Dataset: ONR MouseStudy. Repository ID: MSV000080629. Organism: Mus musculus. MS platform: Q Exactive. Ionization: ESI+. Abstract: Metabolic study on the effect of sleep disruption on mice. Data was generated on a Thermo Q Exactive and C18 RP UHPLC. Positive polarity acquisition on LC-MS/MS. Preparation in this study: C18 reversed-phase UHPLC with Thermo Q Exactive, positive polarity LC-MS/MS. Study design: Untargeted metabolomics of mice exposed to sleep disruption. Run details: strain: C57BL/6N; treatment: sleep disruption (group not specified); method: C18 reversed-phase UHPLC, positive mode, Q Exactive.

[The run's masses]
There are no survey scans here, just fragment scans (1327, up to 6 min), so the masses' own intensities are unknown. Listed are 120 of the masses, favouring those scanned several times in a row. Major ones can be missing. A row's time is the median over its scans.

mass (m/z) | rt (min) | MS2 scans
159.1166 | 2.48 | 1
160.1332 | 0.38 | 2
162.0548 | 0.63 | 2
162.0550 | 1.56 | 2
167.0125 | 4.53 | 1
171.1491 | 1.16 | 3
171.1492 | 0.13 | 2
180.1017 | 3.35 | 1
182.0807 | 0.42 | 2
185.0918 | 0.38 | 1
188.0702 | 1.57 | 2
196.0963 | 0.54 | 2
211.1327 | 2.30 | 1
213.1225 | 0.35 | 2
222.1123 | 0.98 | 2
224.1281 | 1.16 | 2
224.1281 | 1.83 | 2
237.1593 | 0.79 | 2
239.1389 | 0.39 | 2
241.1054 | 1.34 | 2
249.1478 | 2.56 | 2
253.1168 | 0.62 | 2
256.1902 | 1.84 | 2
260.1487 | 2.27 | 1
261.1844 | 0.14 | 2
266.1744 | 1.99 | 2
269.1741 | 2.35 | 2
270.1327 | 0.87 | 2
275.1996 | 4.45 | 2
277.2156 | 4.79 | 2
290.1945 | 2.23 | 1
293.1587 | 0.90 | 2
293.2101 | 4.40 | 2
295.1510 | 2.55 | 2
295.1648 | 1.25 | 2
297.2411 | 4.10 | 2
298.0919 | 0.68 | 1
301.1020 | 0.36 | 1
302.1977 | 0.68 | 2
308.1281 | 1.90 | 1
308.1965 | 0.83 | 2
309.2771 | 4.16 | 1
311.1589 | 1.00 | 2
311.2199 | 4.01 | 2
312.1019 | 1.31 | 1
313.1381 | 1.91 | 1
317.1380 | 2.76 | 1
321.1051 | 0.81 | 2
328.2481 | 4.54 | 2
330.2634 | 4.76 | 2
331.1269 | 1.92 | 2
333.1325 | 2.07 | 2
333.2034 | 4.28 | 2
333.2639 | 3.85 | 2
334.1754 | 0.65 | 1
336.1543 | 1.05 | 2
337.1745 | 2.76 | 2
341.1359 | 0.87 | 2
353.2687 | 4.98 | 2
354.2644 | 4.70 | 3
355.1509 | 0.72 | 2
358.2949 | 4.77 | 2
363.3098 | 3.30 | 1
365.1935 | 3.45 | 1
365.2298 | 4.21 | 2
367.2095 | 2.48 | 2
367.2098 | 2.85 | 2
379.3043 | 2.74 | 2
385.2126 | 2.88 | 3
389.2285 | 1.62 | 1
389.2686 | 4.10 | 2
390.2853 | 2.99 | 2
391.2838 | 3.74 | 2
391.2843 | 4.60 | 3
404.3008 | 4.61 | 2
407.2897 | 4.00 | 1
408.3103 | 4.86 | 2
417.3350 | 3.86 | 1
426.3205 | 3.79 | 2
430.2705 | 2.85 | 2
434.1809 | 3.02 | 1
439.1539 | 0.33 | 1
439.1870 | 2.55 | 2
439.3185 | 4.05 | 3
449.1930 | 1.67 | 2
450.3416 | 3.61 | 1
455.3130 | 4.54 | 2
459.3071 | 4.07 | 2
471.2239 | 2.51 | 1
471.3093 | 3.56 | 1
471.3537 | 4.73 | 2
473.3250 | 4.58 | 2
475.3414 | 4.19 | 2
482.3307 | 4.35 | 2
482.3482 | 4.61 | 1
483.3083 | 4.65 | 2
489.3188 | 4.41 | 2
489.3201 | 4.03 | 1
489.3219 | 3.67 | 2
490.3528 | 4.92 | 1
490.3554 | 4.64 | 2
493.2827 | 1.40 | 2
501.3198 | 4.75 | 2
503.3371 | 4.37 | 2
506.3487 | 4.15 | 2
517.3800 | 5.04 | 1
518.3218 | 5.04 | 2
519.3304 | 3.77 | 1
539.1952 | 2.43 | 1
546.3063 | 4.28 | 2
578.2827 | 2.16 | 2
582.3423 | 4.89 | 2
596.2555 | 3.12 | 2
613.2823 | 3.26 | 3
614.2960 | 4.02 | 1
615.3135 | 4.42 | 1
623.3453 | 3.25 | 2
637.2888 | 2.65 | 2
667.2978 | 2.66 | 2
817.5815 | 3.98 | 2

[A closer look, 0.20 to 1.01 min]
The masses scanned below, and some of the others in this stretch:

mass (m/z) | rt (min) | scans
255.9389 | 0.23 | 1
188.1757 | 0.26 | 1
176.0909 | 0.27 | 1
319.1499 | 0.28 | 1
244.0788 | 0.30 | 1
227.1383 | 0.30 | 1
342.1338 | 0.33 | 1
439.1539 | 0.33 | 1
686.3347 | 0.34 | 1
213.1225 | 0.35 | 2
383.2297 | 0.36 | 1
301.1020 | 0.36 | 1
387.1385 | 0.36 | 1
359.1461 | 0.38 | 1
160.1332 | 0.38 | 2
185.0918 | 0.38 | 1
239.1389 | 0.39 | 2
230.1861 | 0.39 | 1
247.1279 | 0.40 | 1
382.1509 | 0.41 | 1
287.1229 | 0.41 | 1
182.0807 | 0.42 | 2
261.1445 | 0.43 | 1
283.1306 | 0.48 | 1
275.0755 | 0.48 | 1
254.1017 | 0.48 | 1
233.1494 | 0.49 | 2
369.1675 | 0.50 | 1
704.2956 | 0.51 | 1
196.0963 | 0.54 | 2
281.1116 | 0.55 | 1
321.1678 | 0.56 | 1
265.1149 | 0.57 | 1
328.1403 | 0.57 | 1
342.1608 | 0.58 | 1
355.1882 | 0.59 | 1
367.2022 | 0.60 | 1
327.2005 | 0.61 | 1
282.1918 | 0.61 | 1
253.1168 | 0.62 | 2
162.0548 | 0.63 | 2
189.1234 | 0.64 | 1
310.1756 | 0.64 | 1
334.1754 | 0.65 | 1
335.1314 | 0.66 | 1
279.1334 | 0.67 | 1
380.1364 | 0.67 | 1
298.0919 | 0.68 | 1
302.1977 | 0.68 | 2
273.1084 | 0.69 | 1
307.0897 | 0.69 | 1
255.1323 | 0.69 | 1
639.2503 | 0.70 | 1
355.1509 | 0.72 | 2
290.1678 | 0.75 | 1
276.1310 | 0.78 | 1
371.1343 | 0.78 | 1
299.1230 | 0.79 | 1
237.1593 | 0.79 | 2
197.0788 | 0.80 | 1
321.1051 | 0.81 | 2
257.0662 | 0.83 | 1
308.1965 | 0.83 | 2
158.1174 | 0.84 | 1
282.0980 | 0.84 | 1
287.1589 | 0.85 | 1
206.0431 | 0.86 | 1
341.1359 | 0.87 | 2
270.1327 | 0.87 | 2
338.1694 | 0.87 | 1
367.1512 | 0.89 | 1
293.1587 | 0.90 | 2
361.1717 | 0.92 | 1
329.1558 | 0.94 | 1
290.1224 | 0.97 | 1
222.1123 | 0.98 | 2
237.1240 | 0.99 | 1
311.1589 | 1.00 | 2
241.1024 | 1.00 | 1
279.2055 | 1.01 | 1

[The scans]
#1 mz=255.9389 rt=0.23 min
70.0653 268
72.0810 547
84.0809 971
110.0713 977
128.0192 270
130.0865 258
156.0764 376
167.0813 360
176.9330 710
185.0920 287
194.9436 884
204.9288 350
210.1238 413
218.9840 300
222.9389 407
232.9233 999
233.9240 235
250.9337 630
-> Likely inorganic or metal-containing ion.

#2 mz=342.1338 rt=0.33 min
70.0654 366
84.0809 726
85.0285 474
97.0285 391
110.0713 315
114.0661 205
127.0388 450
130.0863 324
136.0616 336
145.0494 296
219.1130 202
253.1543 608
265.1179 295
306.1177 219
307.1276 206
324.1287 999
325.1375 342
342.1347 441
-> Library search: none. No formula scored well. By mass alone: 85.0285 C4H5O2+, 84.0809 C5H10N+, 70.0654 C4H8N+.

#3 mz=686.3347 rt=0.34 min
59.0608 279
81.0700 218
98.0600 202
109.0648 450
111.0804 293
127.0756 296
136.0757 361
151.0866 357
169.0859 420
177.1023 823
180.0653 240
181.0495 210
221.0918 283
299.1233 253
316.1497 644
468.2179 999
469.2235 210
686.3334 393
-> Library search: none. No formula scored well. By mass alone: 81.0700 C6H9+, 59.0608 C2H7N2+.

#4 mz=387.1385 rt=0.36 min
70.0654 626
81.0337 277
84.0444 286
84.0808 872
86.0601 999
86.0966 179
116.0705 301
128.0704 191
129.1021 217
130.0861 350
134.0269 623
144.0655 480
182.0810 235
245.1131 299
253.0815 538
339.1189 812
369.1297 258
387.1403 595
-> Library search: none. Candidate ion formulas, none certain: C16H23N2O9+ 0.70. If right, neutral C16H22N2O9, [M+H]+. Under C16H23N2O9+: assigned ions: 369.1297 C16H21N2O8+, 339.1189 C15H19N2O7+, 253.0815 C11H13N2O5+, 245.1131 C10H17N2O5+, 182.0810 C9H12NO3+, 144.0655 C6H10NO3+, 130.0861 C6H12NO2+, 129.1021 C6H13N2O+, 128.0704 C6H10NO2+, 116.0705 C5H10NO2+, 86.0966 C5H12N+, 86.0601 C4H8NO+, 84.0808 C5H10N+, 84.0444 C4H6NO+, 81.0337 C5H5O+, 70.0654 C4H8N+. Neutral losses: H2O to 369.1297.

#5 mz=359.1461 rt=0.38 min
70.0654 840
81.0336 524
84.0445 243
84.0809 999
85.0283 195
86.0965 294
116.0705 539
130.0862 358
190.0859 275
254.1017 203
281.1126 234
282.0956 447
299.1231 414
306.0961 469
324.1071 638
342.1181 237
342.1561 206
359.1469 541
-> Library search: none. Candidate ion formulas, none certain: C15H23N2O8+ 0.39. By mass alone: 116.0705 C5H10NO2+, 86.0965 C5H12N+, 85.0283 C4H5O2+, 84.0809 C5H10N+, 84.0445 C4H6NO+, 70.0654 C4H8N+.

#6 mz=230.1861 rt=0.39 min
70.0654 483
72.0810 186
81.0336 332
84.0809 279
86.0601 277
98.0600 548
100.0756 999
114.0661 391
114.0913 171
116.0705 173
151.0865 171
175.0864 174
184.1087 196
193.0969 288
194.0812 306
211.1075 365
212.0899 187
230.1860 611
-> Tentative composition C11H24N3O2+.
Annotated peaks: 70.0654 C4H8N+ | 72.0810 C4H10N+ | 81.0336 C5H5O+ | 84.0809 C5H10N+ | 86.0601 C4H8NO+ | 98.0600 C5H8NO+ | 100.0756 C5H10NO+ | 114.0661 C4H8N3O+ | 114.0913 C6H12NO+ | 116.0705 C5H10NO2+ | 230.1860 precursor

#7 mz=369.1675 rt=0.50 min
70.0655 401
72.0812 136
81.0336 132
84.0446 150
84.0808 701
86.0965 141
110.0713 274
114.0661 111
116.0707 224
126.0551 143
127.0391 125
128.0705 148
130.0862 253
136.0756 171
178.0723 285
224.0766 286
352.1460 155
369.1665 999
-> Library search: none. No formula scored well. By mass alone: 116.0707 C5H10NO2+, 86.0965 C5H12N+, 84.0808 C5H10N+, 84.0446 C4H6NO+, 72.0812 C4H10N+, 70.0655 C4H8N+.

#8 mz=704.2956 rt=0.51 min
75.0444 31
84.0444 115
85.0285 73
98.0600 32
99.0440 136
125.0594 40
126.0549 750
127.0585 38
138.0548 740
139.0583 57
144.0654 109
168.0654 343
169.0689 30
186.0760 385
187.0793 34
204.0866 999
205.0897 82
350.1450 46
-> Tentative composition C28H50NO19+.
Annotated peaks: 84.0444 C4H6NO+ | 85.0285 C4H5O2+ | 99.0440 C5H7O2+ | 125.0594 C7H9O2+ | 126.0549 C6H8NO2+ | 138.0548 C7H8NO2+ | 144.0654 C6H10NO3+ | 168.0654 C8H10NO3+ | 186.0760 C8H12NO4+ | 204.0866 C8H14NO5+ | 350.1450 C14H24NO9+

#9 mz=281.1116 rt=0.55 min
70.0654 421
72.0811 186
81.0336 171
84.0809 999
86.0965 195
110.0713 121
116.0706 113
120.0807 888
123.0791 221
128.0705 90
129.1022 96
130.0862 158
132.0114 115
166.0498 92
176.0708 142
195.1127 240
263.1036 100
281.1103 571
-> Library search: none. Candidate ion formulas, none certain: C13H17N2O5+ 0.78. If right, neutral C13H16N2O5, [M+H]+. Under C13H17N2O5+: fragment formulas: 263.1036 C13H15N2O4+, 195.1127 C10H15N2O2+, 176.0708 C10H10NO2+, 166.0498 C8H8NO3+, 130.0862 C6H12NO2+, 129.1022 C6H13N2O+, 128.0705 C6H10NO2+, 120.0807 C8H10N+, 116.0706 C5H10NO2+, 86.0965 C5H12N+, 84.0809 C5H10N+, 81.0336 C5H5O+, 72.0811 C4H10N+, 70.0654 C4H8N+. Neutral losses: C3H2O3 to 195.1127.

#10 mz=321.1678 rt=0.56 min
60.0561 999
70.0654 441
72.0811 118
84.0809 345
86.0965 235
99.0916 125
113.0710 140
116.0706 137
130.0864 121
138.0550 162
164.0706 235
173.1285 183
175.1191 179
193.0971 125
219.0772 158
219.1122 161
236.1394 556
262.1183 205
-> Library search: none. No formula scored well. By mass alone: 116.0706 C5H10NO2+, 113.0710 C5H9N2O+, 99.0916 C5H11N2+, 86.0965 C5H12N+, 84.0809 C5H10N+, 72.0811 C4H10N+, 70.0654 C4H8N+.

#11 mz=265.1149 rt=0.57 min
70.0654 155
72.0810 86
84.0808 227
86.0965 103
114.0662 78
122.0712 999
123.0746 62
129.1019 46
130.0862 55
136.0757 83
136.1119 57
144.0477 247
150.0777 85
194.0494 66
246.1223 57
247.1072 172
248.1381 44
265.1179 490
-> Tentative composition C11H18N2NaO4+. This ion alone may not settle the call.
Annotated peaks: 70.0654 C4H8N+ | 72.0810 C4H10N+ | 84.0808 C5H10N+ | 86.0965 C5H12N+ | 129.1019 C6H13N2O+ | 130.0862 C6H12NO2+ | 136.0757 C8H10NO+ | 136.1119 C9H14N+ | 265.1179 precursor

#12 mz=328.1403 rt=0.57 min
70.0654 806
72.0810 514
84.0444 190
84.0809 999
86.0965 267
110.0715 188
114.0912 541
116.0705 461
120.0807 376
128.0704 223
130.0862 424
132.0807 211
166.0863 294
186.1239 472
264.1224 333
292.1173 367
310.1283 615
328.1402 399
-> C15H22NO7+; most likely C15H21NO7 as [M+H]+. No structure assigned. A better scan would help confirm this.
Annotated peaks: 70.0654 C4H8N+ | 72.0810 C4H10N+ | 84.0444 C4H6NO+ | 84.0809 C5H10N+ | 86.0965 C5H12N+ | 114.0912 C6H12NO+ | 116.0705 C5H10NO2+ | 120.0807 C8H10N+ | 128.0704 C6H10NO2+ | 130.0862 C6H12NO2+ | 132.0807 C9H10N+ | 166.0863 C9H12NO2+ | 264.1224 C14H18NO4+ | 292.1173 C15H18NO5+ | 310.1283 C15H20NO6+ | 328.1402 precursor

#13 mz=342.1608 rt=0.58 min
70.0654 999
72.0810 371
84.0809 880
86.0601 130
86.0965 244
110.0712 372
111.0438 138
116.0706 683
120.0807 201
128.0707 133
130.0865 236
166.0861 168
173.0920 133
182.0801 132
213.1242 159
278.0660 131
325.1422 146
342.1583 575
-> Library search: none. No formula scored well. By mass alone: 130.0865 C6H12NO2+, 120.0807 C8H10N+, 116.0706 C5H10NO2+, 86.0965 C5H12N+, 86.0601 C4H8NO+, 84.0809 C5H10N+, 72.0810 C4H10N+, 70.0654 C4H8N+.

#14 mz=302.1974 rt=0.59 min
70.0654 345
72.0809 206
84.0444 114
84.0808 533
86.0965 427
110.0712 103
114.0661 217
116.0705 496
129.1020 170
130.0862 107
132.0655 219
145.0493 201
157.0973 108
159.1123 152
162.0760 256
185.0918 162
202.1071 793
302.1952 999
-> Tentative composition C15H28NO5+. A better scan would help confirm this.
Annotated peaks: 70.0654 C4H8N+ | 72.0809 C4H10N+ | 84.0444 C4H6NO+ | 84.0808 C5H10N+ | 86.0965 C5H12N+ | 116.0705 C5H10NO2+ | 130.0862 C6H12NO2+ | 132.0655 C5H10NO3+ | 145.0493 C6H9O4+ | 162.0760 C6H12NO4+ | 202.1071 C9H16NO4+ | 302.1952 precursor
Ranked candidates for C15H27NO5 [M+H]+: CC1(C)CC(OC(=O)CCC(=O)O)CC(C)(C)N1CCO (0.50) | something else (0.50)

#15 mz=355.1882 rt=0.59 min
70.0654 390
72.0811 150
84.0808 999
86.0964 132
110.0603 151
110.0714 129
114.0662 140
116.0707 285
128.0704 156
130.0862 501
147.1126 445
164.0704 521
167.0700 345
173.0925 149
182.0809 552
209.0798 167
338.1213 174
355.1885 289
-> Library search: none. No formula scored well. By mass alone: 147.1126 C6H15N2O2+, 116.0707 C5H10NO2+, 110.0603 C6H8NO+, 86.0964 C5H12N+, 84.0808 C5H10N+, 72.0811 C4H10N+, 70.0654 C4H8N+.

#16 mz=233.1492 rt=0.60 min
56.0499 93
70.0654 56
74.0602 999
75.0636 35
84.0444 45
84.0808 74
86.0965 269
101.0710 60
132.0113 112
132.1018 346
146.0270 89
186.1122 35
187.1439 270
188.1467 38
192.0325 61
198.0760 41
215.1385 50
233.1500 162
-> C10H21N2O4+; most likely C10H20N2O4 as [M+H]+. No structure assigned. Class: Carboxylic acids and derivatives.
Annotated peaks: 56.0499 C3H6N+ | 70.0654 C4H8N+ | 74.0602 C3H8NO+ | 84.0444 C4H6NO+ | 84.0808 C5H10N+ | 86.0965 C5H12N+ | 101.0710 C4H9N2O+ | 132.1018 C6H14NO2+ | 187.1439 C9H19N2O2+ | 215.1385 C10H19N2O3+ | 233.1500 precursor

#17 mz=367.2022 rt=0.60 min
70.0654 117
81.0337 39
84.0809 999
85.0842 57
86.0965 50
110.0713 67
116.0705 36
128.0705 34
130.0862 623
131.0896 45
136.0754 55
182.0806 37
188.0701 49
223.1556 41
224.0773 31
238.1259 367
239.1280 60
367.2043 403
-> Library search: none. No formula scored well. By mass alone: 86.0965 C5H12N+, 84.0809 C5H10N+, 70.0654 C4H8N+.

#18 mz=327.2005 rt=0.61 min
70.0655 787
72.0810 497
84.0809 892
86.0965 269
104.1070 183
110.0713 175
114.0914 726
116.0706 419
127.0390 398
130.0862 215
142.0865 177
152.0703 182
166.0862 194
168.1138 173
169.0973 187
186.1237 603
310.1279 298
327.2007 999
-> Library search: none. No formula scored well. By mass alone: 142.0865 C7H12NO2+, 116.0706 C5H10NO2+, 104.1070 C5H14NO+, 86.0965 C5H12N+, 84.0809 C5H10N+, 72.0810 C4H10N+, 70.0655 C4H8N+.

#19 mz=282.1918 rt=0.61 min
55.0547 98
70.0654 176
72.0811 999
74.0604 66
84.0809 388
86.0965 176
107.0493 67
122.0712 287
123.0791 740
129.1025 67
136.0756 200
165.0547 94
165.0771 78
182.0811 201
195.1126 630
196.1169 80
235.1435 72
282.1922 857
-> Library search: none. Candidate ion formulas, none certain: C13H24N5O2+ 0.08. By mass alone: 129.1025 C6H13N2O+, 86.0965 C5H12N+, 74.0604 C3H8NO+, 72.0811 C4H10N+, 70.0654 C4H8N+, 55.0547 C4H7+.

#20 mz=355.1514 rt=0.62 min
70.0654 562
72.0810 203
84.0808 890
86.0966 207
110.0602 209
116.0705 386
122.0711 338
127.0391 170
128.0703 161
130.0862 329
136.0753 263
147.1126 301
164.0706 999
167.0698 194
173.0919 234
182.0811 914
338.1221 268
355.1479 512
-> Tentative composition C16H23N2O7+. A better scan would help confirm this.
Annotated peaks: 70.0654 C4H8N+ | 72.0810 C4H10N+ | 84.0808 C5H10N+ | 86.0966 C5H12N+ | 110.0602 C6H8NO+ | 116.0705 C5H10NO2+ | 127.0391 C6H7O3+ | 128.0703 C6H10NO2+ | 130.0862 C6H12NO2+ | 136.0753 C8H10NO+ | 147.1126 C6H15N2O2+ | 164.0706 C9H10NO2+ | 167.0698 C9H11O3+ | 173.0919 C7H13N2O3+ | 182.0811 C9H12NO3+ | 338.1221 C16H20NO7+ | 355.1479 precursor

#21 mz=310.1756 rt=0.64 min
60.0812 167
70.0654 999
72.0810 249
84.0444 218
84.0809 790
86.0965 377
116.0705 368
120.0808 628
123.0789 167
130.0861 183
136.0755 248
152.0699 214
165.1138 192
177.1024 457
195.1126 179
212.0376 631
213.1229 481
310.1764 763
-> [M+H]+ of C15H23N3O4; a weak lead is Pro-Pro-Pro, O=C(O)C1CCCN1C(=O)C1CCCN1C(=O)C1CCCN1 or something close to it.
Annotated peaks: 60.0812 C3H10N+ | 70.0654 C4H8N+ | 72.0810 C4H10N+ | 84.0444 C4H6NO+ | 84.0809 C5H10N+ | 86.0965 C5H12N+ | 116.0705 C5H10NO2+ | 120.0808 C8H10N+ | 123.0789 C6H9N3+• | 130.0861 C6H12NO2+ | 136.0755 C8H10NO+ | 152.0699 C8H10NO2+ | 165.1138 C10H15NO+• | 177.1024 C10H13N2O+ | 195.1126 C10H15N2O2+ | 213.1229 C10H17N2O3+ | 310.1764 precursor

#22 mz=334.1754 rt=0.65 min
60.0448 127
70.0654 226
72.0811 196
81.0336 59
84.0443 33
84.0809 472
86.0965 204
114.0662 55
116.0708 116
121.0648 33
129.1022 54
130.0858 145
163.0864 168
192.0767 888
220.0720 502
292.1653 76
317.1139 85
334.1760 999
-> Tentative composition C17H24N3O4+. The call may need more than this one scan.
Annotated peaks: 60.0448 C2H6NO+ | 70.0654 C4H8N+ | 72.0811 C4H10N+ | 81.0336 C5H5O+ | 84.0809 C5H10N+ | 86.0965 C5H12N+ | 114.0662 C4H8N3O+ | 116.0708 C5H10NO2+ | 129.1022 C6H13N2O+ | 130.0858 C6H12NO2+ | 163.0864 C9H11N2O+ | 192.0767 C9H10N3O2+ | 220.0720 C10H10N3O3+ | 292.1653 C15H22N3O3+ | 334.1760 precursor

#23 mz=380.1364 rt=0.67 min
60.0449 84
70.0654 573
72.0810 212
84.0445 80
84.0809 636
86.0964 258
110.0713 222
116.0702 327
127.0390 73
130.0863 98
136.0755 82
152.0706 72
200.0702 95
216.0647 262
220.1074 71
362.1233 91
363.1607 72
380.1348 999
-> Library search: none. Candidate ion formulas, none certain: C17H23N3O5P+ 0.12. By mass alone: 116.0702 C5H10NO2+, 86.0964 C5H12N+, 84.0809 C5H10N+, 84.0445 C4H6NO+, 72.0810 C4H10N+, 70.0654 C4H8N+, 60.0449 C2H6NO+.

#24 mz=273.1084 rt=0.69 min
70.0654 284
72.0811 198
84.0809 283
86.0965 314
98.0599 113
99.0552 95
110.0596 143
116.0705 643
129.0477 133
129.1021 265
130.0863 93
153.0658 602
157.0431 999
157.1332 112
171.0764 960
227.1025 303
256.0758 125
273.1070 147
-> Ion formula C11H17N2O6+; adduct and structure open.
Annotated peaks: 70.0654 C4H8N+ | 72.0811 C4H10N+ | 84.0809 C5H10N+ | 86.0965 C5H12N+ | 98.0599 C5H8NO+ | 99.0552 C4H7N2O+ | 110.0596 C6H8NO+ | 116.0705 C5H10NO2+ | 129.1021 C6H13N2O+ | 130.0863 C6H12NO2+ | 153.0658 C7H9N2O2+ | 157.1332 C8H17N2O+ | 171.0764 C7H11N2O3+ | 227.1025 C10H15N2O4+ | 273.1070 precursor

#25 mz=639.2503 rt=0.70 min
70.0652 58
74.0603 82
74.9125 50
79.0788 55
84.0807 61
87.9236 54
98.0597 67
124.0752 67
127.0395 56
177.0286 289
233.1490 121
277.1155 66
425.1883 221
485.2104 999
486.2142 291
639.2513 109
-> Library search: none. No formula scored well. By mass alone: 127.0395 C6H7O3+, 84.0807 C5H10N+, 74.0603 C3H8NO+, 70.0652 C4H8N+.

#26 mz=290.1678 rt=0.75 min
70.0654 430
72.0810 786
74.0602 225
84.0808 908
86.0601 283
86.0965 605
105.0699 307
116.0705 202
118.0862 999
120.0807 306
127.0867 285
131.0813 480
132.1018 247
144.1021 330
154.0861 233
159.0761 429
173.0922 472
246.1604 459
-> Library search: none. No formula scored well. By mass alone: 120.0807 C8H10N+, 118.0862 C5H12NO2+, 105.0699 C8H9+, 86.0965 C5H12N+, 86.0601 C4H8NO+, 84.0808 C5H10N+, 74.0602 C3H8NO+, 72.0810 C4H10N+, 70.0654 C4H8N+.

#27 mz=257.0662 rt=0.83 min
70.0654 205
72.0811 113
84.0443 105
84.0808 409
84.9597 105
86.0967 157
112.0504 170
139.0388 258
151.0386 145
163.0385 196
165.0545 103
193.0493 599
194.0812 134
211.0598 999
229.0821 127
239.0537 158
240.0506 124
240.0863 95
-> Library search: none. No formula scored well. Neutral losses: CH2O2 + H2O to 193.0493. By mass alone: 84.0443 C4H6NO+, 70.0654 C4H8N+.

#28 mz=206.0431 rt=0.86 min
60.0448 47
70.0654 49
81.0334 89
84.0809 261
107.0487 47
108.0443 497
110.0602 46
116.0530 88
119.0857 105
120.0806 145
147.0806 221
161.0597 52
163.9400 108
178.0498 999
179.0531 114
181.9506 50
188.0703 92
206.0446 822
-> C10H8NO4+; most likely C10H7NO4 as [M+H]+. No structure assigned.
Annotated peaks: 81.0334 C5H5O+ | 107.0487 C7H7O+ | 108.0443 C6H6NO+ | 178.0498 C9H8NO3+ | 206.0446 precursor
Ranked candidates for C10H7NO4 [M+H]+: xanthurenic acid, O=C(O)c1cc(O)c2cccc(O)c2n1 (0.18) | (8-hydroxy-4-oxo-1H-quinolin-2-yl) formate, O=COc1cc(=O)c2cccc(O)c2[nH]1 (0.03) | something else (0.79)

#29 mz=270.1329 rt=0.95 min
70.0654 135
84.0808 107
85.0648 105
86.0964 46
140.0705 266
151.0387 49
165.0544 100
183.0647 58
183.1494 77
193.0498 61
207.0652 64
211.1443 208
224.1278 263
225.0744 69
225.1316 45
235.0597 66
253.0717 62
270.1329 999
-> C13H20NO5+; most likely C13H19NO5 as [M+H]+. No structure assigned. A better scan would help confirm this.
Annotated peaks: 70.0654 C4H8N+ | 84.0808 C5H10N+ | 85.0648 C5H9O+ | 86.0964 C5H12N+ | 140.0705 C7H10NO2+ | 151.0387 C8H7O3+ | 165.0544 C9H9O3+ | 183.0647 C9H11O4+ | 193.0498 C10H9O4+ | 207.0652 C11H11O4+ | 224.1278 C12H18NO3+ | 225.0744 C11H13O5+ | 270.1329 precursor

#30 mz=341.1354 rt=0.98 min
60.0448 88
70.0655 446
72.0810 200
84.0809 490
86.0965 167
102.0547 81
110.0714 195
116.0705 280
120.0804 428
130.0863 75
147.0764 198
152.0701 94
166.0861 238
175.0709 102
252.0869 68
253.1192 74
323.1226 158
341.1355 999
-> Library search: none. Candidate ion formulas, none certain: C15H21N2O7+ 0.37. By mass alone: 120.0804 C8H10N+, 116.0705 C5H10NO2+, 102.0547 C4H8NO2+, 86.0965 C5H12N+, 84.0809 C5H10N+, 72.0810 C4H10N+, 70.0655 C4H8N+, 60.0448 C2H6NO+.

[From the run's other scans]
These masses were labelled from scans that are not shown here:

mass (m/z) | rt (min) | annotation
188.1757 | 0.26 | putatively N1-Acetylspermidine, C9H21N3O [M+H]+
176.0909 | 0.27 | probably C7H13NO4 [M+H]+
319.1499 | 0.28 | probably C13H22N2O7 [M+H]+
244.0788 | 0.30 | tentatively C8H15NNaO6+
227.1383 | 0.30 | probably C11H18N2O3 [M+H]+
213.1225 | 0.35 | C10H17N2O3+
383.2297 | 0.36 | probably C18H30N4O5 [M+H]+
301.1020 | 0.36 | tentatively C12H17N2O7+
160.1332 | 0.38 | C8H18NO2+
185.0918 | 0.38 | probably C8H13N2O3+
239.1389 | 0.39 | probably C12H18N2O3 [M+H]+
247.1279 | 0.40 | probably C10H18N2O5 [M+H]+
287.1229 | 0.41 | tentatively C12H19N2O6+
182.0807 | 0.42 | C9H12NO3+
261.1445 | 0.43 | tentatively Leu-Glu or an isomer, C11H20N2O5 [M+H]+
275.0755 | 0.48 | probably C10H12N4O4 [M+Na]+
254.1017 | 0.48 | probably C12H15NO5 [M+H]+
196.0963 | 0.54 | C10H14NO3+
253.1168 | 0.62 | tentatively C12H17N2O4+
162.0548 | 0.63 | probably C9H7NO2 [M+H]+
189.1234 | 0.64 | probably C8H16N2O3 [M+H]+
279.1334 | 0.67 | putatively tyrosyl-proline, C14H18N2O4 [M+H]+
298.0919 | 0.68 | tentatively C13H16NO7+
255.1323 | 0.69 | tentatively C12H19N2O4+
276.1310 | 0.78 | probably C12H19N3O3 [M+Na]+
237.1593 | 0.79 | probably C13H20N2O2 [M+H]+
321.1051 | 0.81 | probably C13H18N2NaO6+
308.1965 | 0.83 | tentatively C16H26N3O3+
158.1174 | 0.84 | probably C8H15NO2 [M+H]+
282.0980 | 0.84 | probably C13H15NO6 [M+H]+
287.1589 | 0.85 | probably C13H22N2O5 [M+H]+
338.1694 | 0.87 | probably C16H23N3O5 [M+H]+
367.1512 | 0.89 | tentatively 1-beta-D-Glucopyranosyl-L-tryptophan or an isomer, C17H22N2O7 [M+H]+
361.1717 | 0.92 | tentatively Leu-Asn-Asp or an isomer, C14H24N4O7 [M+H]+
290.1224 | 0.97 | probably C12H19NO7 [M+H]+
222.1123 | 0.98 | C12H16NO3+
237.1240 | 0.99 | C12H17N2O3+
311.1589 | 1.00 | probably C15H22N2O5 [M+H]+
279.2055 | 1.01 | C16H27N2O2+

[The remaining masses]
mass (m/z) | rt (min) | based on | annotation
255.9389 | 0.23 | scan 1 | probably an inorganic or metal-containing ion
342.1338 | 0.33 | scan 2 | unlabelled
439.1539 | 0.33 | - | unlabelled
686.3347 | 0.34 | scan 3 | unlabelled
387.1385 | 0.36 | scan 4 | unlabelled
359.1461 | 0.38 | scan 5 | unlabelled
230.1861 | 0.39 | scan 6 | tentatively C11H24N3O2+
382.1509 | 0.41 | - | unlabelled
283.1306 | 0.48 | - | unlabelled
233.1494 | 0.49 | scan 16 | probably C10H20N2O4 [M+H]+
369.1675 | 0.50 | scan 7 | unlabelled
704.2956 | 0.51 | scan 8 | tentatively C28H50NO19+
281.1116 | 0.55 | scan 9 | unlabelled
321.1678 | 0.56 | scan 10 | unlabelled
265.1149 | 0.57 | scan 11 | tentatively C11H18N2NaO4+
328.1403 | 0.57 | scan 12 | probably C15H21NO7 [M+H]+
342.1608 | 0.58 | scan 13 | unlabelled
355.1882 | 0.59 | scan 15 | unlabelled
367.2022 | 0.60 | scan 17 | unlabelled
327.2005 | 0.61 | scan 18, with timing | probably [M+NH4]+ of the molecule that gives 310.1756 (tentatively Pro-Pro-Pro or an isomer)
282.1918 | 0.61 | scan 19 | unlabelled
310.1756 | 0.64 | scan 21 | tentatively Pro-Pro-Pro or an isomer, C15H23N3O4 [M+H]+
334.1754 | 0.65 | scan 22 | tentatively C17H24N3O4+
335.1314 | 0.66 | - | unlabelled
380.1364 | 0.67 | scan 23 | unlabelled
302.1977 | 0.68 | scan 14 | tentatively C15H28NO5+
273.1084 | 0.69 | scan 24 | C11H17N2O6+
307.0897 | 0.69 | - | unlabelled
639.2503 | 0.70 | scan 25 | unlabelled
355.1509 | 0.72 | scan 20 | tentatively C16H23N2O7+
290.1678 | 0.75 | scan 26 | unlabelled
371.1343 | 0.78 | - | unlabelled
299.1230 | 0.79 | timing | probably [M+NH4]+ of the molecule that gives 282.0980 (C13H15NO6)
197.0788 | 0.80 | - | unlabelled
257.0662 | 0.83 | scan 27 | unlabelled
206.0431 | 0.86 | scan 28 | probably C10H7NO4 [M+H]+
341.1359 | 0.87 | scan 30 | unlabelled
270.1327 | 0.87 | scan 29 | probably C13H19NO5 [M+H]+
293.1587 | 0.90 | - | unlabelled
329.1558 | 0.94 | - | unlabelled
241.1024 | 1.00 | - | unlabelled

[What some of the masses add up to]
- At 0.64 min, 2 masses probably come from one molecule, tentatively Pro-Pro-Pro or an isomer (C15H23N3O4): 310.1756 [M+H]+ and 327.2005 [M+NH4]+.
- At 0.84 min, 2 masses probably come from one molecule, C13H15NO6: 282.0980 [M+H]+ and 299.1230 [M+NH4]+.